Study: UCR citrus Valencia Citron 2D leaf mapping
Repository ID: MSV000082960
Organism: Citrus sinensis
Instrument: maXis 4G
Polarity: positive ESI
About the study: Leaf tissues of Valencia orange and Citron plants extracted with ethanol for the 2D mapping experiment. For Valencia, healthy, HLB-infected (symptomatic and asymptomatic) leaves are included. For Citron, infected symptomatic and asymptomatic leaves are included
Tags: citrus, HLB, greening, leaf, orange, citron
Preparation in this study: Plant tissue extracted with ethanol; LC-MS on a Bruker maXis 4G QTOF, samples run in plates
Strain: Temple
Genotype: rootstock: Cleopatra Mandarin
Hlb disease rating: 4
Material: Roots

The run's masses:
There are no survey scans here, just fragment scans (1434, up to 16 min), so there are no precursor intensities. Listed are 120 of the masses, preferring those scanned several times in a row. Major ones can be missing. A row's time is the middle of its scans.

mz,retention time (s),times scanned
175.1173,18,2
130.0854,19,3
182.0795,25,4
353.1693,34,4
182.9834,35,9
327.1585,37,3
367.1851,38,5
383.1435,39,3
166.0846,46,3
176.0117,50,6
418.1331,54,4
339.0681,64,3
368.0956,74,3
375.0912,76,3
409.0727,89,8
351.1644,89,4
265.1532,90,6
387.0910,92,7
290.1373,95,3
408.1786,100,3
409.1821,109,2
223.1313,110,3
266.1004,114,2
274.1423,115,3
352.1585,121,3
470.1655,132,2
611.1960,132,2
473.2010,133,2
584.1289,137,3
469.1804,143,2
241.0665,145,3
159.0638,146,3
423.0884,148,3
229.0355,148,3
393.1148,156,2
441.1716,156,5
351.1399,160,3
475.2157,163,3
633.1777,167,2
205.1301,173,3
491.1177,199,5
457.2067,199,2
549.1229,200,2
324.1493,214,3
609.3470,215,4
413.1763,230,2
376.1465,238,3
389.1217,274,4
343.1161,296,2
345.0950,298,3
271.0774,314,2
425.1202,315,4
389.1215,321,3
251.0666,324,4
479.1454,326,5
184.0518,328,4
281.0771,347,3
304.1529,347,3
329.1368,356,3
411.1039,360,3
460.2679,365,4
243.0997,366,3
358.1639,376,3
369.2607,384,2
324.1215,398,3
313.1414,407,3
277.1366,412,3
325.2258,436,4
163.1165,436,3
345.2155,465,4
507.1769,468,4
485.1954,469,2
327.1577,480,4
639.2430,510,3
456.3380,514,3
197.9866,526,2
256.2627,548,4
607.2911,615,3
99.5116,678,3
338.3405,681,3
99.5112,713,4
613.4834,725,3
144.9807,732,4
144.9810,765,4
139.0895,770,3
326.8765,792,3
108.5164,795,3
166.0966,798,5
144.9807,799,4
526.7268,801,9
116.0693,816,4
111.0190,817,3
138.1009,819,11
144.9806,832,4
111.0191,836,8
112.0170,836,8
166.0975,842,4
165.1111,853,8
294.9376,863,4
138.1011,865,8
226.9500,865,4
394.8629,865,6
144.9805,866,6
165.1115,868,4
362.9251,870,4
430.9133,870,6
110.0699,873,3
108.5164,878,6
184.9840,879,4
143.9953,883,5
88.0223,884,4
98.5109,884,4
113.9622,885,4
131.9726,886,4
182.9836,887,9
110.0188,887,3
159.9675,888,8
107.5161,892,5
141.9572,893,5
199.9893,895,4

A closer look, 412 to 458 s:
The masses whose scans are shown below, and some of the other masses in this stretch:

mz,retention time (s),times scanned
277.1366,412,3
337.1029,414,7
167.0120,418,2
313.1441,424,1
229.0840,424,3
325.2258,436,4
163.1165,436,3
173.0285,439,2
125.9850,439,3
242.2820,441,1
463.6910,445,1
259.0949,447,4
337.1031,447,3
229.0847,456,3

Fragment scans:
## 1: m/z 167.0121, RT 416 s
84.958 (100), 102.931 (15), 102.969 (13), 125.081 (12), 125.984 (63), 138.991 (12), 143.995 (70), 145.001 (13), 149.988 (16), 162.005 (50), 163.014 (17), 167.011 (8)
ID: Reads as inorganic or metal-containing ion.

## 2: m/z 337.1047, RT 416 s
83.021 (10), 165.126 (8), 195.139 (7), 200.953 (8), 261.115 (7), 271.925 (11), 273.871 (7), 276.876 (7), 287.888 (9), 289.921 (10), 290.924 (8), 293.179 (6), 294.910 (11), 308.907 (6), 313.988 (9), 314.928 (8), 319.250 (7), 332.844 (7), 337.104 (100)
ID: Tentative composition C20H17O5+. This scan alone may not settle the call.

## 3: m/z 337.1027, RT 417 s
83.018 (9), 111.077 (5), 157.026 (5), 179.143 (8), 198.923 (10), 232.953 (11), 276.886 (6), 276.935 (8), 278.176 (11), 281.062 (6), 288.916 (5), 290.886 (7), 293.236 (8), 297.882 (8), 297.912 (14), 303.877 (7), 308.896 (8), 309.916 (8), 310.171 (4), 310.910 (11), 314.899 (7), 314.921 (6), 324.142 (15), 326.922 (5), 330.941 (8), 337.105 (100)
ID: Tentative composition C18H18NaO5+. This ion alone may not settle the call.

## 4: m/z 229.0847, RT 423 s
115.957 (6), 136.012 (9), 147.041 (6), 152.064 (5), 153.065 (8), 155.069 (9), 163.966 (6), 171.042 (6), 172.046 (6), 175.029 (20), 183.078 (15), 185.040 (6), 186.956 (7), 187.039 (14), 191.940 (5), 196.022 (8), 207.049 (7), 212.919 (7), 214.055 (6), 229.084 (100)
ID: Ion formula C14H13O3+; adduct and structure open. This scan alone may not settle the call.

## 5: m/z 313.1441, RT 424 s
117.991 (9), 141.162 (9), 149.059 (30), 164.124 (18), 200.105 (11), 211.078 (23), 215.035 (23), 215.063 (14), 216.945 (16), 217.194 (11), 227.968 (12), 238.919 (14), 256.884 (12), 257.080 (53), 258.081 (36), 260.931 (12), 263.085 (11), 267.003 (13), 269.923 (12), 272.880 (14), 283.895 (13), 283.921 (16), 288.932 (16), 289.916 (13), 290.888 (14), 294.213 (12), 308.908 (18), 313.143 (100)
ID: Tentative composition C19H21O4+. Much of the strong signal is not assigned to this ion.

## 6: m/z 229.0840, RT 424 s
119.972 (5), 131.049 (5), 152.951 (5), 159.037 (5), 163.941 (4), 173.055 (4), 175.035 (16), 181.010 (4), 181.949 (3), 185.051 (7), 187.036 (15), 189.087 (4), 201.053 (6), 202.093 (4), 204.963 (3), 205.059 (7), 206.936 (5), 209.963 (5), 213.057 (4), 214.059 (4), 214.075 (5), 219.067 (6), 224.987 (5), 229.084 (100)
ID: Ion formula C14H13O3+; adduct and structure open. This scan alone may not settle the call.

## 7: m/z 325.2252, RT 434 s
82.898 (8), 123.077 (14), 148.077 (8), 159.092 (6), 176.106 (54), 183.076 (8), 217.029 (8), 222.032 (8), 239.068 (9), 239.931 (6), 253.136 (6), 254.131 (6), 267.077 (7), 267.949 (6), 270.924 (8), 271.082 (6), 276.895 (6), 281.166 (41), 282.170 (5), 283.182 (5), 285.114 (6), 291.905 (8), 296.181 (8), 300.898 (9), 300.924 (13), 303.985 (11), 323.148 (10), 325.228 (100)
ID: Tentative composition C21H29N2O+.

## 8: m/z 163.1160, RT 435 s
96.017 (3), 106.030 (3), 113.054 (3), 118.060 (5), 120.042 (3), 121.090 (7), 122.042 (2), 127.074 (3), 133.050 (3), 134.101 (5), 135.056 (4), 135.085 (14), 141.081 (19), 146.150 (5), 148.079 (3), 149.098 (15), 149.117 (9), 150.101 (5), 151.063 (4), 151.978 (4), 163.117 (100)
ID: Mass differences fit C2H4 to 135.085. Formula: undetermined. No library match.

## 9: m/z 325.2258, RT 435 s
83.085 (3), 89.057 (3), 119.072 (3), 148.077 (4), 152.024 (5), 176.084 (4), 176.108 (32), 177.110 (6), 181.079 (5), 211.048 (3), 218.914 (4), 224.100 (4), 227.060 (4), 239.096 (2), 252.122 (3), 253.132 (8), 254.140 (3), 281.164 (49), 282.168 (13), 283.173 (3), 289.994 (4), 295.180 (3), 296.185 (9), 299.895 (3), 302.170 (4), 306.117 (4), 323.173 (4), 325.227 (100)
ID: Tentative composition C21H29N2O+. Class: Benzene and substituted derivatives.
Peaks: 83.085 = C6H11+; 148.077 = C9H10NO+; 176.108 = C11H14NO+; 253.132 = C16H17N2O+; 281.164 = C18H21N2O+; 295.180 = C19H23N2O+; 325.227 = precursor

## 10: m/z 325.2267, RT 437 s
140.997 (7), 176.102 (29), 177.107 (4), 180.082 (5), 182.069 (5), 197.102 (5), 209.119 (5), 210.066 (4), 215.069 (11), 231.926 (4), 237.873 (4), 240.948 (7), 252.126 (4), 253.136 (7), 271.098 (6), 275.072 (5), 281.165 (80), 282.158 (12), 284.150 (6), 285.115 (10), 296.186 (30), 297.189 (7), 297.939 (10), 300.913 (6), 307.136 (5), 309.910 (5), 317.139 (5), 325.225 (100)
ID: Tentative composition C21H29N2O+. Class: Benzene and substituted derivatives.
Peaks: 180.082 = C13H10N+; 281.165 = C18H21N2O+; 325.225 = precursor

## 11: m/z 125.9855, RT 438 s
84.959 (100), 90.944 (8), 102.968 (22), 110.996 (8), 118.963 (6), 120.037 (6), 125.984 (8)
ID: Probably not a sample metabolite as such: calcium adduct ion, CaC3H4NO2+.

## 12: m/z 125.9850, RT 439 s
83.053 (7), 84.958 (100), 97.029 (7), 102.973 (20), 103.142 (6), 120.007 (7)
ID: Probably not a sample metabolite as such: calcium adduct ion, CaC3H4NO2+. This scan alone may not settle the call.

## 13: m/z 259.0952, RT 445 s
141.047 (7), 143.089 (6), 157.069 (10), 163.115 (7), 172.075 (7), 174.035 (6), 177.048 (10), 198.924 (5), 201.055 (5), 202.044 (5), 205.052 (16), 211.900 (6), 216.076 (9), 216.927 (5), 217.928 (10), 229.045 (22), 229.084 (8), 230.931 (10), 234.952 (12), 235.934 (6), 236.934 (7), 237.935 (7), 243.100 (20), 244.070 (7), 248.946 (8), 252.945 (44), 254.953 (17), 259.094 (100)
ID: Ion formula C15H15O4+; adduct and structure open. This scan alone may not settle the call. Much of the strong signal is not assigned to this ion.

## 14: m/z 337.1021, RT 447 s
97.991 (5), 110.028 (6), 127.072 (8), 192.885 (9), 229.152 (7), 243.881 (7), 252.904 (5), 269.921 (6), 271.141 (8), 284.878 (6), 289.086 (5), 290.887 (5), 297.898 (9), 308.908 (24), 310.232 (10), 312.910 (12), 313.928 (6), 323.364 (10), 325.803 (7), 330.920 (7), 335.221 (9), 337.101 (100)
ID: Tentative composition C18H18NaO5+. This ion alone may not settle the call.

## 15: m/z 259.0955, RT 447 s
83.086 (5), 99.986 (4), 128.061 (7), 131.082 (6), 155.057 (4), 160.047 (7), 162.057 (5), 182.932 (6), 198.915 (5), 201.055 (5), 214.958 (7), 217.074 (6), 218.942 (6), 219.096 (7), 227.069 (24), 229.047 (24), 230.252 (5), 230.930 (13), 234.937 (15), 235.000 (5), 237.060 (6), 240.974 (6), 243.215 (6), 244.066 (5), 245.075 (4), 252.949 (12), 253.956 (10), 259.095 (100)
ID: Ion formula C15H15O4+; adduct and structure open. This scan alone may not settle the call.

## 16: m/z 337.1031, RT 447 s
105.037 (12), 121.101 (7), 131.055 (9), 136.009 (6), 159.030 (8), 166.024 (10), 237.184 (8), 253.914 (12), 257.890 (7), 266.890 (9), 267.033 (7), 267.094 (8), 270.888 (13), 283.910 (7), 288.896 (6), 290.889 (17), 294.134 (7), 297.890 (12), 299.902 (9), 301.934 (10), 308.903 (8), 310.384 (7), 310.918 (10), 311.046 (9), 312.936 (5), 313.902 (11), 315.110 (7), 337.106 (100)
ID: Tentative composition C18H18NaO5+. This ion alone may not settle the call.

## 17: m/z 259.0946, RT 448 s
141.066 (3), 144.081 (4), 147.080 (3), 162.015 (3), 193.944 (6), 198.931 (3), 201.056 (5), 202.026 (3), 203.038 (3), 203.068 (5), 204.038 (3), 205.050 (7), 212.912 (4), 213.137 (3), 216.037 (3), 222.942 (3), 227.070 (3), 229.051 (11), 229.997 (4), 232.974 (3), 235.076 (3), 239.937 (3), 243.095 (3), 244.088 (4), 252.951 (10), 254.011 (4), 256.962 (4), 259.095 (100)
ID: Ion formula C15H15O4+; adduct and structure open. This scan alone may not settle the call.

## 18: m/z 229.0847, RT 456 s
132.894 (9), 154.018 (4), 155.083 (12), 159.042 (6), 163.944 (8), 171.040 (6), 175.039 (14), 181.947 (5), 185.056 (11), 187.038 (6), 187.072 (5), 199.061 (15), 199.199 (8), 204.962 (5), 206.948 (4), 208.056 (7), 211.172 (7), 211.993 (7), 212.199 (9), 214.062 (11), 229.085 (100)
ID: Ion formula C14H13O3+; adduct and structure open. This scan alone may not settle the call.

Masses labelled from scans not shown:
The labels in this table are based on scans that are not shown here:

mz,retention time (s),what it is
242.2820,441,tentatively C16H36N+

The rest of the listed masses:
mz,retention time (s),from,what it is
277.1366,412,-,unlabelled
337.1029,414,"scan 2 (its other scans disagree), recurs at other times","tentatively C20H17O5+ (perhaps background, or a peak's tail)"
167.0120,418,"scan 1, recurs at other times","probably an inorganic or metal-containing ion (perhaps background, or a peak's tail)"
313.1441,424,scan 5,tentatively C19H21O4+ (the spectrum may be mixed)
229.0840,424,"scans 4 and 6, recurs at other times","probably C14H13O3+ (perhaps background, or a peak's tail)"
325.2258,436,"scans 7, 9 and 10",tentatively C21H29N2O+
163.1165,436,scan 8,unlabelled
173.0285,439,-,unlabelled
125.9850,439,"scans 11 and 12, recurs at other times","probably a calcium adduct ion (perhaps background, or a peak's tail)"
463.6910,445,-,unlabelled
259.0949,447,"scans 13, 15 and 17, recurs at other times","probably C15H15O4+ (the spectrum may be mixed) (perhaps background, or a peak's tail)"
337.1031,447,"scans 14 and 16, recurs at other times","tentatively C18H18NaO5+ (perhaps background, or a peak's tail)"
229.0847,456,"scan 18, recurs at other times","probably C14H13O3+ (perhaps background, or a peak's tail)"